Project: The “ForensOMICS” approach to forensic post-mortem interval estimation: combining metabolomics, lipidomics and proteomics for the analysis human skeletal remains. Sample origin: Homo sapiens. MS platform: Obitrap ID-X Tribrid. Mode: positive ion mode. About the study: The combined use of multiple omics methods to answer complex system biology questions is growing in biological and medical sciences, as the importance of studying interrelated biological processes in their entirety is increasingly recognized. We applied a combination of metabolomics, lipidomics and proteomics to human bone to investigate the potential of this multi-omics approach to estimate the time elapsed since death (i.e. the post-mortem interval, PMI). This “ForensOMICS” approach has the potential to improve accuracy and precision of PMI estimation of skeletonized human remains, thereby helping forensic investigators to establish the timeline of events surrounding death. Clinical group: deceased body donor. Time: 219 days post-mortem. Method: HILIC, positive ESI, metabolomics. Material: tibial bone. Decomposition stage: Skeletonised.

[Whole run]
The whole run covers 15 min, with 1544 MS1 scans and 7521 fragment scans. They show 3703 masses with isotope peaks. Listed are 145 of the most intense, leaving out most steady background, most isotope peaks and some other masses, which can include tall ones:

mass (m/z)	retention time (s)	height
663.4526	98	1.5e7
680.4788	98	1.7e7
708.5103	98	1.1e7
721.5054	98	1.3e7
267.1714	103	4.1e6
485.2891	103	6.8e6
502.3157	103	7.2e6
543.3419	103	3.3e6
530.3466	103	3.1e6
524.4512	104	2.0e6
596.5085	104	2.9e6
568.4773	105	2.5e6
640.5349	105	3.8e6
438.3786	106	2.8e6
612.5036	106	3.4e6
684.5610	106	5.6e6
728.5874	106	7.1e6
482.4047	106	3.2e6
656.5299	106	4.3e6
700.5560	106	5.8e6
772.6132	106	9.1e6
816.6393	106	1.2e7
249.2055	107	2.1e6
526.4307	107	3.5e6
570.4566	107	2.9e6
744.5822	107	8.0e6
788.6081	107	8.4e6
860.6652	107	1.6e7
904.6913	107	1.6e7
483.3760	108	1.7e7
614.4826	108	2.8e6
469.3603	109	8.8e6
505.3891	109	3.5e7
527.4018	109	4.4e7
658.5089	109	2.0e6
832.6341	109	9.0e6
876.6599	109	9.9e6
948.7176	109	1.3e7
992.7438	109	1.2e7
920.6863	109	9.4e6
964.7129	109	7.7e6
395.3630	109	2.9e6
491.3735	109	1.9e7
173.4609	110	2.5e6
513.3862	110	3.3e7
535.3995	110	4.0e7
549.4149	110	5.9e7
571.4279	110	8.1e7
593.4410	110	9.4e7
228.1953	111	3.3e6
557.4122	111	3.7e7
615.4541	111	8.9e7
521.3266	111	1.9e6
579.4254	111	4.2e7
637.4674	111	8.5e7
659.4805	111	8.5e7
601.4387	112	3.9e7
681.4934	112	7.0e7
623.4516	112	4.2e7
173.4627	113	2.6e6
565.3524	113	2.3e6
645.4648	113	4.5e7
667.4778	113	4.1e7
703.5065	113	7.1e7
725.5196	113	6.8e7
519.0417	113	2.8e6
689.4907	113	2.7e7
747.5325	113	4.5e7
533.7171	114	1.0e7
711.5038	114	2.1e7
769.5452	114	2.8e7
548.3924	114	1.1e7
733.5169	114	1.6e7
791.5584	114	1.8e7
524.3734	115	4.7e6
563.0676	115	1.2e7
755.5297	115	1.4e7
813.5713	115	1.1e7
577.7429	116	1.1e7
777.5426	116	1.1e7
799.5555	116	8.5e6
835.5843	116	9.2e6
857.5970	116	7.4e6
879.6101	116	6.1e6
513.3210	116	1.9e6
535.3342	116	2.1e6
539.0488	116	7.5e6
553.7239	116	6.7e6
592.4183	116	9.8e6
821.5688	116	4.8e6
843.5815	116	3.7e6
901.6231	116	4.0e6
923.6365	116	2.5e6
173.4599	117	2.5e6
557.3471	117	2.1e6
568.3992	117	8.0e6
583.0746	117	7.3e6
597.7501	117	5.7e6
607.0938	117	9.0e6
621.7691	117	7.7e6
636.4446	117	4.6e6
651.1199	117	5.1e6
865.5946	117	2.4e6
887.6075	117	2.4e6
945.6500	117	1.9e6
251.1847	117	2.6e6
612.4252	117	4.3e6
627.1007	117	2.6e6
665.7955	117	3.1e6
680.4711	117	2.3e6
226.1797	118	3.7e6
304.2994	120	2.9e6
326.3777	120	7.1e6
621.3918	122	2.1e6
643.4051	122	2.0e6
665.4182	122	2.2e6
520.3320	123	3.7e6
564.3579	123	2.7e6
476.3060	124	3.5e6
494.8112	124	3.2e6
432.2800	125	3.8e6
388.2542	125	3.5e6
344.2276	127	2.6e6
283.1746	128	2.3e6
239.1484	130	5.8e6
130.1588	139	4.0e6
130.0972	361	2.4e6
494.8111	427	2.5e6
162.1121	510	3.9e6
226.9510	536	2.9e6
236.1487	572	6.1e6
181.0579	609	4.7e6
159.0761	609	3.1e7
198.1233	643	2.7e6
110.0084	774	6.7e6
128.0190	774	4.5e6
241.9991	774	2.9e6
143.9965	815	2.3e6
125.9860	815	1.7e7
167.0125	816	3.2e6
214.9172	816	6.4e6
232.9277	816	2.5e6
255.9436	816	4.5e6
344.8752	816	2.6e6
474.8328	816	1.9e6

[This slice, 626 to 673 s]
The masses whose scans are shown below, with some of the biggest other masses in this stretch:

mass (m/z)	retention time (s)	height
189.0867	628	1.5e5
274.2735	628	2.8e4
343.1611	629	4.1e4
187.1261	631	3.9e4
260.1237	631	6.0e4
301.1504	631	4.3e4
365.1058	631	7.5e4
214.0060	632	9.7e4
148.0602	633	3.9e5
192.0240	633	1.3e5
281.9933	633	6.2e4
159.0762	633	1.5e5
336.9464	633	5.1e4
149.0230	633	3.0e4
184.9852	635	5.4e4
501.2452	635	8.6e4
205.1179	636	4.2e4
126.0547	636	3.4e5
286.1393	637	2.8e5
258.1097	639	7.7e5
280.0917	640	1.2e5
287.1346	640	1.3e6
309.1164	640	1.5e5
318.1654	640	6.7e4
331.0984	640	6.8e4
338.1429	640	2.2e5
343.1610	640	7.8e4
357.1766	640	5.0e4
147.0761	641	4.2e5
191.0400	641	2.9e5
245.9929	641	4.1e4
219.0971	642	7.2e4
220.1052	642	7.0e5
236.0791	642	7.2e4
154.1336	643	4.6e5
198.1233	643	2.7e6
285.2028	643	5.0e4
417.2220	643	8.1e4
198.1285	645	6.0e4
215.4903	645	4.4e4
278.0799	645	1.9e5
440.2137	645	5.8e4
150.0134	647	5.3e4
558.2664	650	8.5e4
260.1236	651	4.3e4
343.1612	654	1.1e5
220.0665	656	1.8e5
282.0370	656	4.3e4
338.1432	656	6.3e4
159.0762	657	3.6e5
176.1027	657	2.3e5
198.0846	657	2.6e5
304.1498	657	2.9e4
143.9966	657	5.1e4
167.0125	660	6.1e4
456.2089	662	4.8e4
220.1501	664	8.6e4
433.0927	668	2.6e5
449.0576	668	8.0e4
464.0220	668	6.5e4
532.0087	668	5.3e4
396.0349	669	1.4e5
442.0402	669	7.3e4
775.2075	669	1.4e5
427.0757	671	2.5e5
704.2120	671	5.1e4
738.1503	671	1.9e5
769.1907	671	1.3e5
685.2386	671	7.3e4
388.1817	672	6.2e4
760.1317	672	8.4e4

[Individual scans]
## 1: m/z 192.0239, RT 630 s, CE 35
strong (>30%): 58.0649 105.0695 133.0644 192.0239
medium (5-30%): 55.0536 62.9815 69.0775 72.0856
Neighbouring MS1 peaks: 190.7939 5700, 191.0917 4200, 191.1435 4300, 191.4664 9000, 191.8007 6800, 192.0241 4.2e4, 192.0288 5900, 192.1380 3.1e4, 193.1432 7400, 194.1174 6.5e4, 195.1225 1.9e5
Not annotated. The spectrum may be mixed.

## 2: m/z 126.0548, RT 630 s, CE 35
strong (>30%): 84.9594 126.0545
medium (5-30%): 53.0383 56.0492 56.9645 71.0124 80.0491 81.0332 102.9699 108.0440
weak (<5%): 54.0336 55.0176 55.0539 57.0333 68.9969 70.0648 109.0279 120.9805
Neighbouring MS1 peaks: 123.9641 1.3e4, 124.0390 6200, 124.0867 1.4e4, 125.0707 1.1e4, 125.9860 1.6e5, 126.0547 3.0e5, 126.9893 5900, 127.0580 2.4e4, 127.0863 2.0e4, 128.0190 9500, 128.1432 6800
C6H8NO2+; most likely C6H7NO2 as [M+H]+. No structure assigned.

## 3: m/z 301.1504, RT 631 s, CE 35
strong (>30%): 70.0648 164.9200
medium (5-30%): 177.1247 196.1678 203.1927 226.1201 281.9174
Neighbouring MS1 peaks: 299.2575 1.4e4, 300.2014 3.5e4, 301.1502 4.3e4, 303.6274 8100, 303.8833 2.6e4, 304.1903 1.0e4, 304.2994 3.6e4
Tentatively Gln-Gly-Pro, NC(=O)CCC(N)C(=O)NCC(=O)N1CCCC1C(=O)O or a related isomer (C12H20N4O5, [M+H]+). A better scan would help confirm this.
Peaks: m/z 70.0648 C4H8N+; m/z 177.1247 C10H15N3+•

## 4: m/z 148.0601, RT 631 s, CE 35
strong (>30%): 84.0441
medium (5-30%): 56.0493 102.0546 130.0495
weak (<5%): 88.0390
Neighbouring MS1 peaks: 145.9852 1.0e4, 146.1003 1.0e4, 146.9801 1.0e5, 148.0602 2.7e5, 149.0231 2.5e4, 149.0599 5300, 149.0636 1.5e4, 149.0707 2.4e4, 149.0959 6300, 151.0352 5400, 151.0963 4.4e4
glutamic acid, NC(CCC(=O)O)C(=O)O; C5H9NO4, [M+H]+. No standard was run.
Possible structures for C5H9NO4 [M+H]+ (probability): glutamic acid, NC(CCC(=O)O)C(=O)O: 93%; none of these: 7%
Peaks: m/z 56.0493 C3H6N+ (loss of C2H4O4); m/z 84.0441 C4H6NO+ (loss of CH2O2 + H2O); m/z 102.0546 C4H8NO2+ (loss of CH2O2); m/z 130.0495 C5H8NO3+ (loss of H2O)

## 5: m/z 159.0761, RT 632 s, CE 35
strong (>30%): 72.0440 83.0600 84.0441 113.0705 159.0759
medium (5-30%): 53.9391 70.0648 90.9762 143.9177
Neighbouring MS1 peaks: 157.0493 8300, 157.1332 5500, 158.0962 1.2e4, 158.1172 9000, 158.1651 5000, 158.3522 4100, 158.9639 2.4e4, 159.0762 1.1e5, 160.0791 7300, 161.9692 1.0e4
Likely 5-hydroxyectoine, CC1=NC(C(=O)O)C(O)CN1 (C6H10N2O3, [M+H]+). Class: Carboxylic acids and derivatives.
Possible structures for C6H10N2O3 [M+H]+ (probability): 5-hydroxyectoine, CC1=NC(C(=O)O)C(O)CN1: 90%; none of these: 10%
Peaks: m/z 70.0648 C4H8N+ (loss of C2H3NO3); m/z 72.0440 C3H6NO+ (loss of C3H5NO2); m/z 83.0600 C4H7N2+ (loss of C2H4O3); m/z 84.0441 C4H6NO+ (loss of C2H5NO2); m/z 113.0705 C5H9N2O+ (loss of CH2O2); m/z 159.0759 C6H11N2O3+ (precursor)

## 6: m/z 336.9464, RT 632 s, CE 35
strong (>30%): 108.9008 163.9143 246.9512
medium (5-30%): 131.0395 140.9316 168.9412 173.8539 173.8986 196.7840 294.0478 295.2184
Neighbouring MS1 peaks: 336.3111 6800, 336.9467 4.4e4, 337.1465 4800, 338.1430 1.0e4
Likely inorganic or metal-containing ion.

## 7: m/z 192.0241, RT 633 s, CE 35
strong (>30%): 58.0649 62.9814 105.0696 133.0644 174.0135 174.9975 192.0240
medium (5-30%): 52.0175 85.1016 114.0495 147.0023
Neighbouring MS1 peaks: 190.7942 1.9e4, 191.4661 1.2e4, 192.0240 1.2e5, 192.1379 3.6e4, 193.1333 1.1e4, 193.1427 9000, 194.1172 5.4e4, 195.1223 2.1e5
Comes out with scan 4, and the two masses fit one molecule, C5H9NO4, as [M+H]+ there and [M+2Na-H]+ here. From this scan alone: Losses from the precursor: NH3 to 174.9975, H2O to 174.0135, CH3NO to 147.0023, C5H7NO3 to 62.9814.

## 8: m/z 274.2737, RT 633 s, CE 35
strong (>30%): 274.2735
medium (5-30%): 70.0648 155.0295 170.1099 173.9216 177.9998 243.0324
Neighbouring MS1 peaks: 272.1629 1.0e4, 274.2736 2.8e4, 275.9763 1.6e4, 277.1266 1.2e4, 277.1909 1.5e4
Ion formula probably C16H36NO2+.

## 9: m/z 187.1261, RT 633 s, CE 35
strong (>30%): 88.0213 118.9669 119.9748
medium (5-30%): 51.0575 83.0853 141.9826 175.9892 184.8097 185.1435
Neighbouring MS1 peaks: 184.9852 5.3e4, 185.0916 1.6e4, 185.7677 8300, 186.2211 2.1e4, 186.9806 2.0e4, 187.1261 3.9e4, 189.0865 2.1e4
The ion is C9H19N2S+. A better scan would help confirm this. Much of the strong signal is not assigned to this ion.

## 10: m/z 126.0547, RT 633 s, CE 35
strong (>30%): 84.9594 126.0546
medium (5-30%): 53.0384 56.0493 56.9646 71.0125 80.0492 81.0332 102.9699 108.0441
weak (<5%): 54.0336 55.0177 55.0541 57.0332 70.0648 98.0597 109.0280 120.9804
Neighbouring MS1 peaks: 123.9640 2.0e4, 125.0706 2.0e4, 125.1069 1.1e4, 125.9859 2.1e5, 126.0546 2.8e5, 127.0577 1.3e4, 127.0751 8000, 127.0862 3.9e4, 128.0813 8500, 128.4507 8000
C6H8NO2+; most likely C6H7NO2 as [M+H]+. No structure assigned.

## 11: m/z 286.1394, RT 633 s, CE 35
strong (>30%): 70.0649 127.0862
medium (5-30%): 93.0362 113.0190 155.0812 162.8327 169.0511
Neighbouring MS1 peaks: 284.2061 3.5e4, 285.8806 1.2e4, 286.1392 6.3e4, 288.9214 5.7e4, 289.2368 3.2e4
[M+H]+ of C12H19N3O5; probably Glycyl-prolyl-hydroxyproline, NCC(=O)N1CCCC1C(=O)N1CC(O)CC1C(=O)O or a near isomer.
Peaks: m/z 70.0649 C4H8N+; m/z 127.0862 C6H11N2O+; m/z 155.0812 C7H11N2O2+

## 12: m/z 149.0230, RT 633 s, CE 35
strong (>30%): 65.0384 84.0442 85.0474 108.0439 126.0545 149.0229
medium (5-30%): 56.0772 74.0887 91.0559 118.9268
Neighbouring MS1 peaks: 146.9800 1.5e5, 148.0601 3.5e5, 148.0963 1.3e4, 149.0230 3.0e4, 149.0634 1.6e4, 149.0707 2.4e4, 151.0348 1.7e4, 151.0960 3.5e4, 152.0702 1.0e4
Ion formula probably C8H5O3+. Much of the strong signal is not assigned to this ion. The spectrum may be mixed.

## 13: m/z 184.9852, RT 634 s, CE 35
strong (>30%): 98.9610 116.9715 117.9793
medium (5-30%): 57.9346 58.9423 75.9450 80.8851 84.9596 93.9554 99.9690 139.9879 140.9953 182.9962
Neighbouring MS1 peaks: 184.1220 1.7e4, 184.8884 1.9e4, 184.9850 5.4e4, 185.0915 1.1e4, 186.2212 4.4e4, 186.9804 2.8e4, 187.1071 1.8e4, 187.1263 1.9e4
Likely inorganic or metal-containing ion.

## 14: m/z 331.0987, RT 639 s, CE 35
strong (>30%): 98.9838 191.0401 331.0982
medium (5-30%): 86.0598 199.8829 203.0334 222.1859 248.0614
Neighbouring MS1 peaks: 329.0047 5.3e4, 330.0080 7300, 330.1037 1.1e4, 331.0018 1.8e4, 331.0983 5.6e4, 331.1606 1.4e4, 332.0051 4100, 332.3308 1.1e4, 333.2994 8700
Ion formula probably C10H23N2O6S2+. Another ion of the same compound would help confirm this.

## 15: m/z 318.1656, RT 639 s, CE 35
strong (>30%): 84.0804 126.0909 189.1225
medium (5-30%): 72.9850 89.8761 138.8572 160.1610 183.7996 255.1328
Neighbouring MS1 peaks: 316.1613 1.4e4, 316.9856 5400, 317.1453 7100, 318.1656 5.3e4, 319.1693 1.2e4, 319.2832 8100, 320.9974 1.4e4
C13H24N3O6+; most likely C13H23N3O6 as [M+H]+. No structure assigned.
Possible structures for C13H23N3O6 [M+H]+ (probability): CC(=O)NCCCCC(NC(=O)CCC(N)C(=O)O)C(=O)O (in silico): 16%; CC(=O)NC(CCCCNC(=O)CCC(N)C(=O)O)C(=O)O (in silico): 3%; none of these: 81%
Peaks: m/z 84.0804 C5H10N+; m/z 126.0909 C7H12NO+; m/z 189.1225 C8H17N2O3+; m/z 255.1328 C12H19N2O4+ (loss of CH5NO2)

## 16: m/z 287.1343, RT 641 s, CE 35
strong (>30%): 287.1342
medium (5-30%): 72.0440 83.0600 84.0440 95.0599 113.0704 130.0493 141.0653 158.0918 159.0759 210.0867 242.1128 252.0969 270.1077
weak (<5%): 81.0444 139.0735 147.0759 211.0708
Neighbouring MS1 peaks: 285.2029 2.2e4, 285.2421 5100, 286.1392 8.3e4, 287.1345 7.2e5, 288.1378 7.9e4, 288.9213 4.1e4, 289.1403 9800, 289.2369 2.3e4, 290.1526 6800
C11H19N4O5+; most likely C11H18N4O5 as [M+H]+. No structure assigned.
Peaks: m/z 72.0440 C3H6NO+; m/z 81.0444 C4H5N2+; m/z 83.0600 C4H7N2+; m/z 84.0440 C4H6NO+; m/z 95.0599 C5H7N2+; m/z 113.0704 C5H9N2O+; m/z 130.0493 C5H8NO3+; m/z 139.0735 C6H9N3O+•; m/z 141.0653 C6H9N2O2+; m/z 147.0759 C5H11N2O3+; m/z 158.0918 C6H12N3O2+; m/z 159.0759 C6H11N2O3+; m/z 210.0867 C9H12N3O3+ (loss of C2H7NO2); m/z 211.0708 C9H11N2O4+ (loss of C2H8N2O); m/z 242.1128 C10H16N3O4+ (loss of CH3NO); m/z 252.0969 C11H14N3O4+ (loss of H2O + NH3); m/z 270.1077 C11H16N3O5+ (loss of NH3); m/z 287.1342 C11H19N4O5+ (precursor)

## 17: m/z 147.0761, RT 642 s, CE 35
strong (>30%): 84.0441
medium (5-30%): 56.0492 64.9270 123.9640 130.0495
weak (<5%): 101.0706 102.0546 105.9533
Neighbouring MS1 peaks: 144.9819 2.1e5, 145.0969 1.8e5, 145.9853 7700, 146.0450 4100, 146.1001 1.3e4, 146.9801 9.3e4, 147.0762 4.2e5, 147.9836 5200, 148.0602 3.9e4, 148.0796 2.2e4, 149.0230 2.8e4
Comes out with scan 16, whose fragments include this mass, so it may be a piece broken off in the ion source. Going by this scan only: The ion is C5H11N2O3+. Class: Carboxylic acids and derivatives.
Peaks: m/z 56.0492 C3H6N+ (loss of C2H5NO3); m/z 84.0441 C4H6NO+ (loss of CH5NO2); m/z 130.0495 C5H8NO3+ (loss of NH3)

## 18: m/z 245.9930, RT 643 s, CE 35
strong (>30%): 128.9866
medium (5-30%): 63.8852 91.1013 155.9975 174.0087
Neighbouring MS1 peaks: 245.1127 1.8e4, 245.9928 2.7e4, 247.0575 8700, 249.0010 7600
Ion formula probably C5H3F2N3NaO5+.
Peaks: m/z 128.9866 C2F2N2NaO+; m/z 155.9975 C3HF2N3NaO+ (loss of C2H2O4); m/z 174.0087 C3H3F2N3NaO2+ (loss of C2O3)

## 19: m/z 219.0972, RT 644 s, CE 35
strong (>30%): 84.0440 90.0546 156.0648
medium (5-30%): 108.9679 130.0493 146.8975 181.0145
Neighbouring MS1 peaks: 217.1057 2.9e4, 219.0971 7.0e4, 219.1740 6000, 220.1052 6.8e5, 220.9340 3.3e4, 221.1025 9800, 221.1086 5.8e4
[M+H]+ of C8H14N2O5; best candidate, uncertain: CC(NC(=O)CCC(N)C(=O)O)C(=O)O.
Possible structures for C8H14N2O5 [M+H]+ (probability): CC(NC(=O)CCC(N)C(=O)O)C(=O)O: 65%; none of these: 35%
Peaks: m/z 84.0440 C4H6NO+; m/z 90.0546 C3H8NO2+; m/z 130.0493 C5H8NO3+ (loss of C3H7NO2); m/z 156.0648 C7H10NO3+ (loss of CH5NO2)

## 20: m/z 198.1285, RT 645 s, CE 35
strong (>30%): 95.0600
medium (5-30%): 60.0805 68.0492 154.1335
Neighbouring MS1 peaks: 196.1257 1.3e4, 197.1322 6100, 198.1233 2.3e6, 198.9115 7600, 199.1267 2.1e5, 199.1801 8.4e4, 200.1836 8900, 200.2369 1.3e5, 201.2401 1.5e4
No confident match or formula. The spectrum may be mixed.

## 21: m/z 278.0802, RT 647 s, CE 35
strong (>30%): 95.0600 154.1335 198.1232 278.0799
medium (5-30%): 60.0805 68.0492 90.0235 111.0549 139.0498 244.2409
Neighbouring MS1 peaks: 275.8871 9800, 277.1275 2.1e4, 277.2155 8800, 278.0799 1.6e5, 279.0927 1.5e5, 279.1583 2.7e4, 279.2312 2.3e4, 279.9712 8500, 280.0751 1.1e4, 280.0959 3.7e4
C9H16N3O5S+; most likely C9H16N3O5S as [M]+. No structure assigned. Class: Carboxylic acids and derivatives.
Possible structures (probability): C[N+](C)(C)C(Cc1cnc(S(=O)(=O)O)[nH]1)C(=O)[O-] as [M]+: 15%; C[N+](C)(C)C(Cc1cn(S(=O)(=O)O)cn1)C(=O)O as [M]+ (in silico): 9%; none of these: 76%
Peaks: m/z 60.0805 C3H10N+; m/z 68.0492 C4H6N+; m/z 95.0600 C5H7N2+; m/z 111.0549 C5H7N2O+; m/z 139.0498 C6H7N2O2+; m/z 154.1335 C8H16N3+; m/z 198.1232 C9H16N3O2+ (loss of SO3); m/z 278.0799 C9H16N3O5S+ (precursor)

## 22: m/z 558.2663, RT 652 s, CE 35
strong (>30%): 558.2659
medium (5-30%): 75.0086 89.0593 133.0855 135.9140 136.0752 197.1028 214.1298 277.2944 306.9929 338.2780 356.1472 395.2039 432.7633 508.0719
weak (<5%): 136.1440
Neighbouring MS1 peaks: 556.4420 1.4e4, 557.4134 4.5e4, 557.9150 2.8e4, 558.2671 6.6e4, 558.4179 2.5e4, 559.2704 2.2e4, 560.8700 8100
C26H36N7O7+; most likely C26H35N7O7 as [M+H]+. No structure assigned. Class: Polypeptides.
Peaks: m/z 136.0752 C8H10NO+; m/z 197.1028 C8H13N4O2+; m/z 214.1298 C8H16N5O2+; m/z 356.1472 C20H22NO5+; m/z 395.2039 C21H31O7+; m/z 558.2659 C26H36N7O7+ (precursor)

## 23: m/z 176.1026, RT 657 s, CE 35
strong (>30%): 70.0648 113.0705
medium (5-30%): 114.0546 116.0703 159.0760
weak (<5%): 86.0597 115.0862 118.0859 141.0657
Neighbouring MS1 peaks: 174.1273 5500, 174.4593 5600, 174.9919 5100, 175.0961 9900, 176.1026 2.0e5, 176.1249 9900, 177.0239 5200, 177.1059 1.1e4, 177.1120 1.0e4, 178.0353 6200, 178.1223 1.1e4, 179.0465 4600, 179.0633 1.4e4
Putatively Citrulline (C6H13N3O3, [M+H]+): N=C(O)NCCCC(N)C(=O)O.
Peaks: m/z 70.0648 C4H8N+; m/z 86.0597 C4H8NO+ (loss of C2H6N2O2); m/z 113.0705 C5H9N2O+ (loss of CH5NO2); m/z 114.0546 C5H8NO2+ (loss of CH6N2O); m/z 115.0862 C5H11N2O+ (loss of CH3NO2); m/z 116.0703 C5H10NO2+ (loss of CH4N2O); m/z 141.0657 C6H9N2O2+ (loss of H2O + NH3); m/z 159.0760 C6H11N2O3+ (loss of NH3)

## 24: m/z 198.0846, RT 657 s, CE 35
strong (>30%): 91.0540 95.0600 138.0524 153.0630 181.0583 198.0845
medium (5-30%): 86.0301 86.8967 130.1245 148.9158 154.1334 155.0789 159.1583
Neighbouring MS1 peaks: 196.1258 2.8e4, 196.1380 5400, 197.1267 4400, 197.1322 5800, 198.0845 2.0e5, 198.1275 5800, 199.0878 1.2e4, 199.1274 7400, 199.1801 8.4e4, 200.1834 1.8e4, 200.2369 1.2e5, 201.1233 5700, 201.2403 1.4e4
Appears at about the same time as scan 23, and together they fit one molecule, C6H13N3O3, as [M+H]+ there and [M+Na]+ here. Likely Citrulline, NC(=O)NCCCC(N)C(=O)O (C6H13N3O3, [M+Na]+). Class: Carboxylic acids and derivatives.
Possible structures for C6H13N3O3 [M+Na]+ (probability): Citrulline, NC(=O)NCCCC(N)C(=O)O: 82%; none of these: 18%
Peaks: m/z 95.0600 C5H7N2+; m/z 138.0524 C5H9NNaO2+ (loss of CH4N2O); m/z 153.0630 C5H10N2NaO2+ (loss of CH3NO); m/z 155.0789 C5H12N2NaO2+ (loss of HNCO); m/z 181.0583 C6H10N2NaO3+ (loss of NH3); m/z 198.0845 C6H13N3NaO3+ (precursor)

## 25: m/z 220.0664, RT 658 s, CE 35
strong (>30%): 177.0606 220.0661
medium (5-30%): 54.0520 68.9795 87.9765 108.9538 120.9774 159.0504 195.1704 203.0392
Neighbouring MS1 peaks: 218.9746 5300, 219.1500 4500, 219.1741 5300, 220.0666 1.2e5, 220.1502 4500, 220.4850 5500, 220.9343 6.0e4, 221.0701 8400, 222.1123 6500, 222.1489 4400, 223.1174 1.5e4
Appears at about the same time as scan 23, and the two masses fit one molecule, C6H13N3O3, as [M+H]+ there and [M+2Na-H]+ here. Going by this scan only: Losses from the precursor: NH3 to 203.0392, HNCO to 177.0606.

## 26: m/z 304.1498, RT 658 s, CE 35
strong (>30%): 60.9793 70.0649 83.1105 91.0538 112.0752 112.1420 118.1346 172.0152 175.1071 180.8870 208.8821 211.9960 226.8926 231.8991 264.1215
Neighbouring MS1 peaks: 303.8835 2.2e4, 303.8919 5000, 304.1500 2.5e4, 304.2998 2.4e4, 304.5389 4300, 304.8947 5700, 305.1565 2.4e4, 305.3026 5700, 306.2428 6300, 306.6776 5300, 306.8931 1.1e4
Ion formula probably C12H22N3O6+. This spectrum alone may not be enough to confirm it. The spectrum may be mixed.

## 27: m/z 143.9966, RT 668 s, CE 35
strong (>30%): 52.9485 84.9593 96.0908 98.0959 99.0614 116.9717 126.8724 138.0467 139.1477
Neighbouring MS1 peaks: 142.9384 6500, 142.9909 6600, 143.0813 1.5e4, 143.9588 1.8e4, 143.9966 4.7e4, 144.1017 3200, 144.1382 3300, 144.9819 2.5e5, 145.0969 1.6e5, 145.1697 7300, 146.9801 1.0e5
Likely inorganic or metal-containing ion. A better scan would help confirm this.

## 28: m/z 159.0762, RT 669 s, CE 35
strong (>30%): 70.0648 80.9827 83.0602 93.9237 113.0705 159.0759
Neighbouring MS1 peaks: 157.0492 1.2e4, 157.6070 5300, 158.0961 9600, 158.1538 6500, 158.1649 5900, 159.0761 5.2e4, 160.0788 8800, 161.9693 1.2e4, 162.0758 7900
Appears at about the same time as scan 23, and together they fit one molecule, C6H13N3O3, as [M+H]+ there and [M+H-NH3]+ here. Without that clue: [M+H]+ of C6H10N2O3; best candidate, uncertain: 5-hydroxyectoine, CC1=NC(C(=O)O)C(O)CN1. Class: Carboxylic acids and derivatives.
Possible structures for C6H10N2O3 [M+H]+ (probability): 5-hydroxyectoine, CC1=NC(C(=O)O)C(O)CN1: 52%; none of these: 48%
Peaks: m/z 70.0648 C4H8N+ (loss of C2H3NO3); m/z 83.0602 C4H7N2+ (loss of C2H4O3); m/z 113.0705 C5H9N2O+ (loss of CH2O2); m/z 159.0759 C6H11N2O3+ (precursor)

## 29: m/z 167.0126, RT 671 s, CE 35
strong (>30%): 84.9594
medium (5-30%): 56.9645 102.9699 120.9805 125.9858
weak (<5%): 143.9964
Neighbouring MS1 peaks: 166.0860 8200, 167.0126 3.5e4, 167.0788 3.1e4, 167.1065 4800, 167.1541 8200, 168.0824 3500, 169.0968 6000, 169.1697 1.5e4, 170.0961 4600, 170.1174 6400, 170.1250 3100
Likely inorganic or metal-containing ion. The spectrum may be mixed.

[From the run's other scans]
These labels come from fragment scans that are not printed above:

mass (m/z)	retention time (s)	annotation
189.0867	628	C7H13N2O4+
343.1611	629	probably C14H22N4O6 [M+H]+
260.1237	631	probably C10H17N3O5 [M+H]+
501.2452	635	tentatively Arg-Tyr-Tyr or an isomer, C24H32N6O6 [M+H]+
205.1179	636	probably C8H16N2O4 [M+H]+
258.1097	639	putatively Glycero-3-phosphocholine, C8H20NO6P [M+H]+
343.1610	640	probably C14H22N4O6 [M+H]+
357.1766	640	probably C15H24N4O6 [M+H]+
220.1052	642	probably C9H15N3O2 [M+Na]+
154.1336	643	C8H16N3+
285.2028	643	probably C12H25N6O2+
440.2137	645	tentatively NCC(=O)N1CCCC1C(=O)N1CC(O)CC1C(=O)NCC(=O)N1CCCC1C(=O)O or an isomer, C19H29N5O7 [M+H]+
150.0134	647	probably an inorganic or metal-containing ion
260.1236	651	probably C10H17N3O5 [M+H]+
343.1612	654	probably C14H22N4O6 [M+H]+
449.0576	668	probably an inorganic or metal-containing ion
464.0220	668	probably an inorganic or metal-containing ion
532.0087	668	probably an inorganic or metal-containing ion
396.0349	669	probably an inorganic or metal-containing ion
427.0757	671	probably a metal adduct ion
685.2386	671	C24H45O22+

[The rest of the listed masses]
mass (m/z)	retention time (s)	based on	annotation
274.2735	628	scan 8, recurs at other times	tentatively C16H36NO2+ (perhaps background, or a peak's tail)
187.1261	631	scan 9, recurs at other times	probably C9H19N2S+ (the spectrum may be mixed) (perhaps background, or a peak's tail)
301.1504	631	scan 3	tentatively Gln-Gly-Pro or an isomer, C12H20N4O5 [M+H]+
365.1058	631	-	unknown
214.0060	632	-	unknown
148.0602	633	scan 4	glutamic acid, C5H9NO4 [M+H]+
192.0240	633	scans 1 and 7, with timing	probably [M+2Na-H]+ of the molecule that gives 148.0602 (glutamic acid)
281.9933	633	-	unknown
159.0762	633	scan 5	likely 5-hydroxyectoine, C6H10N2O3 [M+H]+
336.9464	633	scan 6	probably an inorganic or metal-containing ion
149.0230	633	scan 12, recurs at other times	tentatively C8H5O3+ (the spectrum may be mixed) (perhaps background, or a peak's tail)
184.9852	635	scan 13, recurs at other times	probably an inorganic or metal-containing ion (perhaps background, or a peak's tail)
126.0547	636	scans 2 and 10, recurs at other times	probably C6H7NO2 [M+H]+ (perhaps background, or a peak's tail)
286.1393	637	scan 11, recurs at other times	likely Glycyl-prolyl-hydroxyproline or an isomer, C12H19N3O5 [M+H]+ (perhaps background, or a peak's tail)
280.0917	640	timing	probably [M+Na]+ of the molecule that gives 258.1097 (putatively Glycero-3-phosphocholine)
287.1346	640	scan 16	probably C11H18N4O5 [M+H]+
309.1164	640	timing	probably [M+Na]+ of the molecule that gives 287.1346 (C11H18N4O5)
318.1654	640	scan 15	probably C13H23N3O6 [M+H]+
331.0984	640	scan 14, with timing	tentatively C10H23N2O6S2+, though it may just be [M+2Na-H]+ of the molecule that gives 287.1346 (C11H18N4O5)
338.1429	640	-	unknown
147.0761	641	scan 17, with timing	C5H11N2O3+, probably an in-source fragment of the molecule that gives 287.1346 (C11H18N4O5)
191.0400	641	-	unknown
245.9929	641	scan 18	tentatively C5H3F2N3NaO5+
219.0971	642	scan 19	tentatively CC(NC(=O)CCC(N)C(=O)O)C(=O)O, C8H14N2O5 [M+H]+
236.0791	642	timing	probably [M+K]+ of the molecule that gives 220.1052 (C9H15N3O2)
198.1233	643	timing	probably [M+H]+ of the molecule that gives 220.1052 (C9H15N3O2)
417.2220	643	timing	probably [2M+Na]+ of the molecule that gives 220.1052 (C9H15N3O2)
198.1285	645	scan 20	unknown
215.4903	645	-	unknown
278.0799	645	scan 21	probably C9H16N3O5S [M]+
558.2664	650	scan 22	probably C26H35N7O7 [M+H]+
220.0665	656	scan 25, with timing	probably [M+2Na-H]+ of the molecule that gives 198.0846 (likely Citrulline)
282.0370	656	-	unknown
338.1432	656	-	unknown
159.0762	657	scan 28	tentatively 5-hydroxyectoine, C6H10N2O3 [M+H]+
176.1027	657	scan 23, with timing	probably [M+H]+ of the molecule that gives 198.0846 (likely Citrulline)
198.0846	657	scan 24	likely Citrulline, C6H13N3O3 [M+Na]+
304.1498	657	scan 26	tentatively C12H22N3O6+ (the spectrum may be mixed)
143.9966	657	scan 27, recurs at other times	probably an inorganic or metal-containing ion (perhaps background, or a peak's tail)
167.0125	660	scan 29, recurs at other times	probably an inorganic or metal-containing ion (perhaps background, or a peak's tail)
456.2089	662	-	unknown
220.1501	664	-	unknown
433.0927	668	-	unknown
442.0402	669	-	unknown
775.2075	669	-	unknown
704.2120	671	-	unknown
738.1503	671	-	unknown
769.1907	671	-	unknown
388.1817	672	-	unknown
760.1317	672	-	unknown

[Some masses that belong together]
- At 633 s, 2 masses probably come from one molecule, glutamic acid (C5H9NO4): 148.0602 [M+H]+ and 192.0240 [M+2Na-H]+.
- At 639 s, 2 masses probably come from one molecule, putatively Glycero-3-phosphocholine (C8H20NO6P): 258.1097 [M+H]+ and 280.0917 [M+Na]+.
- At 640 s, 3 masses probably come from one molecule, C11H18N4O5: 287.1346 [M+H]+, 309.1164 [M+Na]+ and 147.0761 fragment.
- At 642 s, 4 masses probably come from one molecule, C9H15N3O2: 220.1052 [M+Na]+, 198.1233 [M+H]+, 236.0791 [M+K]+ and 417.2220 [2M+Na]+.
- At 657 s, 3 masses probably come from one molecule, likely Citrulline (C6H13N3O3): 198.0846 [M+Na]+, 176.1027 [M+H]+ and 220.0665 [M+2Na-H]+.